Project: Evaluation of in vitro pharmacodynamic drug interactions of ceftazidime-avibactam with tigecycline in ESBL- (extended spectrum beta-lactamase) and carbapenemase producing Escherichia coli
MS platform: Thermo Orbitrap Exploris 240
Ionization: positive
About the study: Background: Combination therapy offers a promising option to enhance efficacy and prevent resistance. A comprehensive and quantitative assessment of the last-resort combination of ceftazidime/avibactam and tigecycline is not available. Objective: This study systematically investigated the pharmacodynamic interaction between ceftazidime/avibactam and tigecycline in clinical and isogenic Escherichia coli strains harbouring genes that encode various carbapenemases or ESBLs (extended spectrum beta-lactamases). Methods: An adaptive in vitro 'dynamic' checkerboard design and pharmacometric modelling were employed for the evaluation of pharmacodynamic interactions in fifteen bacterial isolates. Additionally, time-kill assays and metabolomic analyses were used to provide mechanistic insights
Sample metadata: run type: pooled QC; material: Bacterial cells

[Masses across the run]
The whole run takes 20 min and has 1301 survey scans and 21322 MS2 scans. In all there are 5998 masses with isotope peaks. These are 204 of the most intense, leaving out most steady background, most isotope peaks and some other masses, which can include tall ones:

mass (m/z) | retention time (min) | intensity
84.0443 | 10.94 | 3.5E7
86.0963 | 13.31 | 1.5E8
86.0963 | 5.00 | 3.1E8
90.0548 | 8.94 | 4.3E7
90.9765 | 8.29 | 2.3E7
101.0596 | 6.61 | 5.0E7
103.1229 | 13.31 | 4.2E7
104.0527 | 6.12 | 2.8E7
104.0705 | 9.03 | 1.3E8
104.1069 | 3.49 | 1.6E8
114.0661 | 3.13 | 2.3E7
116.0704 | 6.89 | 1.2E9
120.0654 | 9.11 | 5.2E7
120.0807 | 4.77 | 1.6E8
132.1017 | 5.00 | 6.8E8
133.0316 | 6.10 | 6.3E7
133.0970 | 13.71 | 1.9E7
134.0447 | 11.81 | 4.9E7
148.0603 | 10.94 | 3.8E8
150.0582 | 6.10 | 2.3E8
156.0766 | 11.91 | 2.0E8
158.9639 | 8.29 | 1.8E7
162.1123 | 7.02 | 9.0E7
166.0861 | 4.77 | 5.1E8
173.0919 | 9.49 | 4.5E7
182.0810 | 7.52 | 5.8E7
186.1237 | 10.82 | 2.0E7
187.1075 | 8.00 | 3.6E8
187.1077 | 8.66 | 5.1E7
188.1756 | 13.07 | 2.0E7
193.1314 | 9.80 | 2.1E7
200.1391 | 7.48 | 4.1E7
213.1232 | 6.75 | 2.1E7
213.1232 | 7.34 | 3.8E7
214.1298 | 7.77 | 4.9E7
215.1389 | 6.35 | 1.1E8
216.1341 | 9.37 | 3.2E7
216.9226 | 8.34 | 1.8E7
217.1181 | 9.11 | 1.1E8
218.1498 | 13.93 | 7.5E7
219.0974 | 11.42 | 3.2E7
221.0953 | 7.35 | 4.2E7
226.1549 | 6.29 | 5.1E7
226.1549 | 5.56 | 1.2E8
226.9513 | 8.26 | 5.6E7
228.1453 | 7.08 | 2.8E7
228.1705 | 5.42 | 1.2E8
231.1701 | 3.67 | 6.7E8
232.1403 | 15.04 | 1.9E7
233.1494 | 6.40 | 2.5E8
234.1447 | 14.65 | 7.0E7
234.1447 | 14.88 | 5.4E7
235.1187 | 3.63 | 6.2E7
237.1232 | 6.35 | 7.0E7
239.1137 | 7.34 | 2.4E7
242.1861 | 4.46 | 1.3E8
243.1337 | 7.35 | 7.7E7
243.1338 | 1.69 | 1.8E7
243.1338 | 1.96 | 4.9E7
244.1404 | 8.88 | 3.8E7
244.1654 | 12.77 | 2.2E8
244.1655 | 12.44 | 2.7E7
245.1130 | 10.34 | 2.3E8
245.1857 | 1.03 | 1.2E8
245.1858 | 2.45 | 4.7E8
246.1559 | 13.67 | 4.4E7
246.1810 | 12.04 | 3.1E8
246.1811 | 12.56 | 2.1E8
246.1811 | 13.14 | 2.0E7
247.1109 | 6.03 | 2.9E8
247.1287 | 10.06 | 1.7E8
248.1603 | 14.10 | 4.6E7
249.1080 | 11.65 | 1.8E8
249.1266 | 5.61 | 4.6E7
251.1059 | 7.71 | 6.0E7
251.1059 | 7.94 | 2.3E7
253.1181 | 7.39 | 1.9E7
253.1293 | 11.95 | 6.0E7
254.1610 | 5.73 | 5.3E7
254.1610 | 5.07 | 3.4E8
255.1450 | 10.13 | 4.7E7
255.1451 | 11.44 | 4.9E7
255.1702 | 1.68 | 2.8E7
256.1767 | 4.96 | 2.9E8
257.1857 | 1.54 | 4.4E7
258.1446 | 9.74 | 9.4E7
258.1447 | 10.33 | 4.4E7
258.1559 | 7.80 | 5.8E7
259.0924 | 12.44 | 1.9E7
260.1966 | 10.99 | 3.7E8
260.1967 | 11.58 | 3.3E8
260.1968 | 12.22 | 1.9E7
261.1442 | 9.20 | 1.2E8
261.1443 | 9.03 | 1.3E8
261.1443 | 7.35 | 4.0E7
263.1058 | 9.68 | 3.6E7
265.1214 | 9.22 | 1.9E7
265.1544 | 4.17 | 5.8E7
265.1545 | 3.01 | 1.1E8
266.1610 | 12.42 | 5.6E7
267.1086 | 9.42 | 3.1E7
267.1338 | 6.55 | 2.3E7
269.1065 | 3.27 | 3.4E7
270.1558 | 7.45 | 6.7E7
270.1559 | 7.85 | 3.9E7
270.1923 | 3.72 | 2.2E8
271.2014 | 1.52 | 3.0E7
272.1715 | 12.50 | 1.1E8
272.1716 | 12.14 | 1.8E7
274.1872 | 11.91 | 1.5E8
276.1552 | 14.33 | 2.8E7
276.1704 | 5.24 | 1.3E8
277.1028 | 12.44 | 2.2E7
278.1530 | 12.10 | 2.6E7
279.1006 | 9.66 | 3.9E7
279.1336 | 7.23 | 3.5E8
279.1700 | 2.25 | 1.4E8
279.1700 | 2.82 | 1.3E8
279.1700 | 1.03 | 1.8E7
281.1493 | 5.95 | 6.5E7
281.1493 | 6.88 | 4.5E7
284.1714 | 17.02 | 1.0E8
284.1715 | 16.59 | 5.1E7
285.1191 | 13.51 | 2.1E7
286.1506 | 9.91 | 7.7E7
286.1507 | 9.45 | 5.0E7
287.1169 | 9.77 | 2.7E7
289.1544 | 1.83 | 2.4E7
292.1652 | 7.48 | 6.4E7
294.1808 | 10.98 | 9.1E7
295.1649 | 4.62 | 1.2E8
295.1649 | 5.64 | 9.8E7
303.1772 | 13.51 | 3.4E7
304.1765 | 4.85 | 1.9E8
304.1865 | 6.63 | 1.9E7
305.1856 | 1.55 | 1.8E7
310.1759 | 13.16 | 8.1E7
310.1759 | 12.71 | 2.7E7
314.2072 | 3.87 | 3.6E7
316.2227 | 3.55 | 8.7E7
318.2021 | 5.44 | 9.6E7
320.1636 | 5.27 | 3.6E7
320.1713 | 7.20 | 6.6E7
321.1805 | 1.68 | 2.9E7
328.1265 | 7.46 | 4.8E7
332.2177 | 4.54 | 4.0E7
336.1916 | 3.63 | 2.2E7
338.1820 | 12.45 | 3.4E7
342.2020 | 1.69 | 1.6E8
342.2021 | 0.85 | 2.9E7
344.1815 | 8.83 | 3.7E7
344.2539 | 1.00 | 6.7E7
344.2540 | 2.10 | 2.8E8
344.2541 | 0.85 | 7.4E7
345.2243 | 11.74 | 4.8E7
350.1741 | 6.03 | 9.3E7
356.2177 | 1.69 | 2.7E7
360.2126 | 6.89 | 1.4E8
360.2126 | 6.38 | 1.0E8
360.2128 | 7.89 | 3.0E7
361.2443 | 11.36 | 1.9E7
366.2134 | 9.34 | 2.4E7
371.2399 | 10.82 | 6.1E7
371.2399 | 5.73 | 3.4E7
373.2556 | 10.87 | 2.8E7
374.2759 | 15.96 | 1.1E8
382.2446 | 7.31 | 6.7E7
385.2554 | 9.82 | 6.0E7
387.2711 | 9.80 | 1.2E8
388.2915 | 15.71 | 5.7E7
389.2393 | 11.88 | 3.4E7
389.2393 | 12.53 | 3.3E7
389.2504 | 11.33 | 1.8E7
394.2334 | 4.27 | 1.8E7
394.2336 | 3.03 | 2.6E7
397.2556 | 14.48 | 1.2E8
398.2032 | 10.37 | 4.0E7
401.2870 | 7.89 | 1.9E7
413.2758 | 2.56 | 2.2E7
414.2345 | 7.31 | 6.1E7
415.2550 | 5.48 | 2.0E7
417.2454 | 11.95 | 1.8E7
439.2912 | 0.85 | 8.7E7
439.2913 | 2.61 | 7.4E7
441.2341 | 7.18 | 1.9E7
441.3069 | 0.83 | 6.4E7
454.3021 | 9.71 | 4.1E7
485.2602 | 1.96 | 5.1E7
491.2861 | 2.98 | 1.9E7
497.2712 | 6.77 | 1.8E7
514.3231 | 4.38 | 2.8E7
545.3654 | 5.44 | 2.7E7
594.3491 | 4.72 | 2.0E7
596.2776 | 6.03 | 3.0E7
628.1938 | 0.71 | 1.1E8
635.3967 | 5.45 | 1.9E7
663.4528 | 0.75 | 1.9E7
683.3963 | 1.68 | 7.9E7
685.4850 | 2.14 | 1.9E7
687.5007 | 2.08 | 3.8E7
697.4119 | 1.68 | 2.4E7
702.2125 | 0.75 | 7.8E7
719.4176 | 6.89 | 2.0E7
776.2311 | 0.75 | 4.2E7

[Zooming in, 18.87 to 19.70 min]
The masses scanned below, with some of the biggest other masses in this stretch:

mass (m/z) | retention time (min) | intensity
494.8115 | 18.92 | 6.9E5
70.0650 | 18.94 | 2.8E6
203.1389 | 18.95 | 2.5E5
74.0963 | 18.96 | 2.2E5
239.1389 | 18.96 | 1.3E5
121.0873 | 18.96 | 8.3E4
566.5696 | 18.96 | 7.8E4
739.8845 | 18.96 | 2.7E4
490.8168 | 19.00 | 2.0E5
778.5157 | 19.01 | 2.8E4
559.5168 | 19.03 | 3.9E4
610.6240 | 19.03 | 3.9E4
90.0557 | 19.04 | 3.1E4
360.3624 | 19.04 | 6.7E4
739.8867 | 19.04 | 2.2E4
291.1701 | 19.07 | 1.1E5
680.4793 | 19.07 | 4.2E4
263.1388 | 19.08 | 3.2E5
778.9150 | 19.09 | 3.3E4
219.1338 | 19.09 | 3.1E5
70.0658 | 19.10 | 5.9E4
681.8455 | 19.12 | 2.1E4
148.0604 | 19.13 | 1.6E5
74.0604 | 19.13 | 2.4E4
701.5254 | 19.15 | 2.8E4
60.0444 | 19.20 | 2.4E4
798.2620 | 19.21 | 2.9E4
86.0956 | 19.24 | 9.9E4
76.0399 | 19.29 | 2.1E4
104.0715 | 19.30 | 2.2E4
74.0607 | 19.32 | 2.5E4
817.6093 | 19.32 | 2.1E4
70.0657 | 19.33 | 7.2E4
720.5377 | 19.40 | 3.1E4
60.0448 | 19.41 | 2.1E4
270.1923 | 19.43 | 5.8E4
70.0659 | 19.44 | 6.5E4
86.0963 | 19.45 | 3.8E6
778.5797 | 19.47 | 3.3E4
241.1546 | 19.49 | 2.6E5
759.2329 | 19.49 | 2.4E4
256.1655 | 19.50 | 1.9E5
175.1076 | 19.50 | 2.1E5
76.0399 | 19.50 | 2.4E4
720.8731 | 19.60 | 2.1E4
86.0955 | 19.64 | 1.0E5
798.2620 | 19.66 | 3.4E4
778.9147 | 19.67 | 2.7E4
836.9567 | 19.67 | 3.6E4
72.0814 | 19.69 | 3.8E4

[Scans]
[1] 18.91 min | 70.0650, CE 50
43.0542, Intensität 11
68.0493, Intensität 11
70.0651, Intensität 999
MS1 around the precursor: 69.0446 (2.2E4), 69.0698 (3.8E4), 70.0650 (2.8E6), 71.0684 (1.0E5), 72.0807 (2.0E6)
Composition C4H8N+; not identified further.
Annotated peaks: 43.0542: C3H7+ (loss of HCN); 70.0651: C4H8N+ (precursor)

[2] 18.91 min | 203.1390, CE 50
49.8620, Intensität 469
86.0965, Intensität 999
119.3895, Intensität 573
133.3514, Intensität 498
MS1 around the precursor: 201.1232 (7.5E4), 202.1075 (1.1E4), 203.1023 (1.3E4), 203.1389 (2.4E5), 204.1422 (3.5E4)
Composition C9H19N2O3+; not identified further. This scan alone may not settle the call. Some main peaks are unassigned, so the spectrum may be mixed.

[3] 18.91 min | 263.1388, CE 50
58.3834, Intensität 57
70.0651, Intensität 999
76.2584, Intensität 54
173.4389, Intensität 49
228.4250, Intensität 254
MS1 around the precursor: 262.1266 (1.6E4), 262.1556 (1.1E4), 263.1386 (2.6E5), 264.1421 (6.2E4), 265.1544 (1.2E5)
Ion C14H19N2O3+, likely [M+H]+ of C14H18N2O3; structure open. This scan alone may not settle the call.
Annotated peaks: 70.0651: C4H8N+ (loss of C10H11NO3)
Ranked candidates for C14H18N2O3 [M+H]+: Prolylyphenylalanine, O=C(O)C(Cc1ccccc1)NC(=O)C1CCCN1: 0.29; other: 0.71

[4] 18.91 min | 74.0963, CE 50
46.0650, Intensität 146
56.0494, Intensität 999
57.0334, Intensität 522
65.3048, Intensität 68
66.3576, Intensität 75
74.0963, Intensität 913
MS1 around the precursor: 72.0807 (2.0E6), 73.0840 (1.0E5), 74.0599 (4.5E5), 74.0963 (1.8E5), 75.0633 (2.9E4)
Ion C4H12N+, likely [M+H]+ of C4H11N; structure open. The spectrum may be mixed.

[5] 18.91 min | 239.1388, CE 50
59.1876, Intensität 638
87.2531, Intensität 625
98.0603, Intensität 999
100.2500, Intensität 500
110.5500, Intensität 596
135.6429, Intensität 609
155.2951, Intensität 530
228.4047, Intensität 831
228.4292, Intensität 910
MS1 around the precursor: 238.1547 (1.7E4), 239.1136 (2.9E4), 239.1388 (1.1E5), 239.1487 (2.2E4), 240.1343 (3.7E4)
Composition C12H19N2O3+; not identified further. This scan alone may not settle the call. Some main peaks are unassigned, so the spectrum may be mixed.

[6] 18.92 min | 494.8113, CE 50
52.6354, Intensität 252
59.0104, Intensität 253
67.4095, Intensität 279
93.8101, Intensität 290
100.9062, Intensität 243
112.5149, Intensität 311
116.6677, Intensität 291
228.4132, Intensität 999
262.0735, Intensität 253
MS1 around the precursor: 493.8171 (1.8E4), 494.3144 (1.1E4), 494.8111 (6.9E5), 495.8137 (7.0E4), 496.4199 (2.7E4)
Reads as inorganic or metal-containing ion. This scan alone may not settle the call.

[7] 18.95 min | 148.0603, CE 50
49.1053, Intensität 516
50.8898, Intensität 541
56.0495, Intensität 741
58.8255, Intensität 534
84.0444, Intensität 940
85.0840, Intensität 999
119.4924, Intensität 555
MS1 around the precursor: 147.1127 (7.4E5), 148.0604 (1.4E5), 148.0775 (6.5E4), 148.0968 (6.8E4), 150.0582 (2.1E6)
Composition C5H10NO4+; not identified further. Some main peaks are unassigned, so the spectrum may be mixed. The spectrum may be mixed.

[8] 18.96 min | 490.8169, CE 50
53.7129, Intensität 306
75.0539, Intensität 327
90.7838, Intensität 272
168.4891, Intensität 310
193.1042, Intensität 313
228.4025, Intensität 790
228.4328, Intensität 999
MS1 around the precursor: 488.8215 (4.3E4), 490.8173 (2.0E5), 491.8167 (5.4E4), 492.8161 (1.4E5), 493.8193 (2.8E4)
Reads as inorganic or metal-containing ion. This scan alone may not settle the call.

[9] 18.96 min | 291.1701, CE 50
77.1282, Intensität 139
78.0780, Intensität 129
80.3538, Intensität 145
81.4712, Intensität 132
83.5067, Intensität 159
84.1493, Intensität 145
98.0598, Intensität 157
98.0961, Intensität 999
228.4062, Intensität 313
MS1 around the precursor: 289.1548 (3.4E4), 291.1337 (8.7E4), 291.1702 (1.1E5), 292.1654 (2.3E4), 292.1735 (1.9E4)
Ion C16H23N2O3+, likely [M+H]+ of C16H22N2O3; structure open.

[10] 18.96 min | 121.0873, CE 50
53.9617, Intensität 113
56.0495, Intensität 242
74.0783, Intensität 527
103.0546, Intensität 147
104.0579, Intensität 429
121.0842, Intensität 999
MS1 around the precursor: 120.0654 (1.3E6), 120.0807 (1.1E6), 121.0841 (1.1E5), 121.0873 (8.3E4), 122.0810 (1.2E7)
Low-mass fragments fit 56.0495 C3H6N+. The spectrum may be mixed.

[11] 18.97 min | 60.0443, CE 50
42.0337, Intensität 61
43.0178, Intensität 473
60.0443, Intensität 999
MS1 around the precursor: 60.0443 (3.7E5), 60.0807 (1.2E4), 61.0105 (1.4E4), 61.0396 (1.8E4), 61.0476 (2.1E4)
Composition C2H6NO+; not identified further. Class: Carboximidic acids and derivatives. May be an in-source fragment.
Annotated peaks: 42.0337: C2H4N+ (loss of H2O); 43.0178: C2H3O+ (loss of NH3); 60.0443: C2H6NO+ (precursor)

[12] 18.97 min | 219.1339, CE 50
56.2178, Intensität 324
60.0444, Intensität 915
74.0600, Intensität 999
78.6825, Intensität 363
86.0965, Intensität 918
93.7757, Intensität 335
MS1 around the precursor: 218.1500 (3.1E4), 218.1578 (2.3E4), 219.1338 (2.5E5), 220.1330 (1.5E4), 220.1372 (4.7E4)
Likely Serylleucine, CC(C)CC(NC(=O)C(N)CO)C(=O)O or a close isomer (C9H18N2O4, [M+H]+). Class: Carboxylic acids and derivatives.
Annotated peaks: 60.0444: C2H6NO+ (loss of C7H13NO3); 74.0600: C3H8NO+ (loss of C6H11NO3); 86.0965: C5H12N+ (loss of C4H7NO4)
Ranked candidates for C9H18N2O4 [M+H]+: Serylleucine, CC(C)CC(NC(=O)C(N)CO)C(=O)O: 0.48; isoleucylserine, CCC(C)C(N)C(=O)NC(CO)C(=O)O: 0.03; other: 0.49

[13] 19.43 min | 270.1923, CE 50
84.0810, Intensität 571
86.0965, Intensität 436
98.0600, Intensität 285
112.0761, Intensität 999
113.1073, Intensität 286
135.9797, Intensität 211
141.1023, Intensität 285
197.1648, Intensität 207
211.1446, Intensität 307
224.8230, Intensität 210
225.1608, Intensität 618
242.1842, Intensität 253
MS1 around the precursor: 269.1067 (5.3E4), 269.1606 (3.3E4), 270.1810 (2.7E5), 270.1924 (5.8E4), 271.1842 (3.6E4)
Best ion formula, uncertain: C12H24N5O2+. The call may need more than this one scan. The spectrum may be mixed.
Annotated peaks: 84.0810: C5H10N+ (loss of C7H14N4O2); 86.0965: C5H12N+ (loss of C7H12N4O2); 98.0600: C5H8NO+ (loss of C7H16N4O); 112.0761: C6H10NO+ (loss of C6H14N4O); 113.1073: C6H13N2+ (loss of C6H11N3O2); 141.1023: C7H13N2O+ (loss of C5H11N3O); 197.1648: C11H21N2O+ (loss of CH3N3O); 211.1446: C11H19N2O2+ (loss of CH5N3)
Ranked candidates for C12H23N5O2 [M+H]+: cyclo(L-Leu-Arg), CC(C)CC1NC(=O)C(CCCNC(=N)N)NC1=O: 0.17; other: 0.83

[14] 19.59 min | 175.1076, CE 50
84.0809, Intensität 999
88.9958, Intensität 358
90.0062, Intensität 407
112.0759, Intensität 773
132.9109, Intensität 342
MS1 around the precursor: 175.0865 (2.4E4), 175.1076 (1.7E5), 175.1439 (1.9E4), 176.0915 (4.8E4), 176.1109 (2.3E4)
Ion C7H15N2O3+, likely [M+H]+ of C7H14N2O3; structure open. Class: Carboxylic acids and derivatives.
Annotated peaks: 84.0809: C5H10N+ (loss of C2H5NO3); 112.0759: C6H10NO+ (loss of CH5NO2)
Ranked candidates for C7H14N2O3 [M+H]+: N-epsilon-Formyl-L-lysine, NC(CCCCNC=O)C(=O)O: 0.42; other: 0.58

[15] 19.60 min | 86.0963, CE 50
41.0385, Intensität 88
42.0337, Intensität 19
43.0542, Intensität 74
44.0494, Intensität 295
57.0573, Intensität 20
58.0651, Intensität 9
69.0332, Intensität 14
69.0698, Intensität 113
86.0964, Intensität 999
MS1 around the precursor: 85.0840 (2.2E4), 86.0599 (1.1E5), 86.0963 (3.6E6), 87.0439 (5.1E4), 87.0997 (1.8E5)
Composition C5H12N+; not identified further.
Annotated peaks: 41.0385: C3H5+ (loss of C2H7N); 42.0337: C2H4N+ (loss of C3H8); 43.0542: C3H7+ (loss of C2H5N); 44.0494: C2H6N+ (loss of C3H6); 69.0698: C5H9+ (loss of NH3); 86.0964: C5H12N+ (precursor)

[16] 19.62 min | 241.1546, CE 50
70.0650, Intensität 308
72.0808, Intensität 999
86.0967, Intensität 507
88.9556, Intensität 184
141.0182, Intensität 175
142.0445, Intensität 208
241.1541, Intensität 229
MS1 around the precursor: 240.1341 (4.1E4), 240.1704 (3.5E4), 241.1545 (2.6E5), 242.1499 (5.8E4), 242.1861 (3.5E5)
Composition C12H21N2O3+; not identified further.
Annotated peaks: 70.0650: C4H8N+ (loss of C8H13NO3); 72.0808: C4H10N+ (loss of C8H11NO3); 86.0967: C5H12N+ (loss of C7H9NO3); 241.1541: C12H21N2O3+ (precursor)

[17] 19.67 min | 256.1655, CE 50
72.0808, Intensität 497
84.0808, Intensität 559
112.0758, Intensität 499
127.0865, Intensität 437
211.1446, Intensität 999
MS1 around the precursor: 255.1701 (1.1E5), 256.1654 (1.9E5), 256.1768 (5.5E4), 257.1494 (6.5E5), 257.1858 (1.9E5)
Composition C12H22N3O3+; not identified further. Class: Carboxylic acids and derivatives.
Annotated peaks: 72.0808: C4H10N+ (loss of C8H12N2O3); 84.0808: C5H10N+ (loss of C7H12N2O3); 112.0758: C6H10NO+ (loss of C6H12N2O2); 127.0865: C6H11N2O+ (loss of C6H11NO2); 211.1446: C11H19N2O2+ (loss of CH3NO)

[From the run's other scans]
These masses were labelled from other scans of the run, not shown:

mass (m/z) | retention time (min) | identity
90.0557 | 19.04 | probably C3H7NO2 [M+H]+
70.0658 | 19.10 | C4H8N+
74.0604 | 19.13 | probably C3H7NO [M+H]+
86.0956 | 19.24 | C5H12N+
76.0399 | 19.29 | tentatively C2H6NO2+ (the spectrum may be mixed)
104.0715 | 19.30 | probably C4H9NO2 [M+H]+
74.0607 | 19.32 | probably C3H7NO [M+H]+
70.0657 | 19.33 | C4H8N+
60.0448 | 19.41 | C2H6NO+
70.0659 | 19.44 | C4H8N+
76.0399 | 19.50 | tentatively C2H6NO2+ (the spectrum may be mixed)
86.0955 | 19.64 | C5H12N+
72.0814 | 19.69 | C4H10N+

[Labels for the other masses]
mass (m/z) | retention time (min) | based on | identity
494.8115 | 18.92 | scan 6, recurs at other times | probably an inorganic or metal-containing ion (perhaps background, or a peak's tail)
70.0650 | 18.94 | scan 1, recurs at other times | C4H8N+ (perhaps background, or a peak's tail)
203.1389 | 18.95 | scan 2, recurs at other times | probably C9H19N2O3+ (the spectrum may be mixed) (perhaps background, or a peak's tail)
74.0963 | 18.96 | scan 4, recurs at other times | probably C4H11N [M+H]+ (the spectrum may be mixed) (perhaps background, or a peak's tail)
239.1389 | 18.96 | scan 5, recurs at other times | probably C12H19N2O3+ (the spectrum may be mixed) (perhaps background, or a peak's tail)
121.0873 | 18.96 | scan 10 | not assigned
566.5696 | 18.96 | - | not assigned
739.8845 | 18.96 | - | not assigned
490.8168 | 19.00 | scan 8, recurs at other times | probably an inorganic or metal-containing ion (perhaps background, or a peak's tail)
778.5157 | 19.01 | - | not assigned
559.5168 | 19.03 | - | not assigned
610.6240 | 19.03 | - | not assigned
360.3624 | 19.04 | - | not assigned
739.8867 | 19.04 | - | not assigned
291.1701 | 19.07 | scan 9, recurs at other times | probably C16H22N2O3 [M+H]+ (perhaps background, or a peak's tail)
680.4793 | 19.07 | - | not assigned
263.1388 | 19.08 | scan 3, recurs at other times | probably C14H18N2O3 [M+H]+ (perhaps background, or a peak's tail)
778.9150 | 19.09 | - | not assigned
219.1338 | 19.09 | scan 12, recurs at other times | likely Serylleucine or an isomer, C9H18N2O4 [M+H]+ (perhaps background, or a peak's tail)
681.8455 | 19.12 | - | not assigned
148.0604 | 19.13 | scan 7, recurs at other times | probably C5H10NO4+ (the spectrum may be mixed) (perhaps background, or a peak's tail)
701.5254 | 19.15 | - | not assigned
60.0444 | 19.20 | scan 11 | C2H6NO+
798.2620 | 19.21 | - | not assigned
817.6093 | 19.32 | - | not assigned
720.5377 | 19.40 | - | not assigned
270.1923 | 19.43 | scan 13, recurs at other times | tentatively C12H24N5O2+ (the spectrum may be mixed) (perhaps background, or a peak's tail)
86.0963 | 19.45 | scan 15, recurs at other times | C5H12N+ (perhaps background, or a peak's tail)
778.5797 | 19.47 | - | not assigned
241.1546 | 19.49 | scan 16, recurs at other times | C12H21N2O3+ (perhaps background, or a peak's tail)
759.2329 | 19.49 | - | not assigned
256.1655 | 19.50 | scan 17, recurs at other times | C12H22N3O3+ (perhaps background, or a peak's tail)
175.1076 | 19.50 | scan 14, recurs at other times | probably C7H14N2O3 [M+H]+ (perhaps background, or a peak's tail)
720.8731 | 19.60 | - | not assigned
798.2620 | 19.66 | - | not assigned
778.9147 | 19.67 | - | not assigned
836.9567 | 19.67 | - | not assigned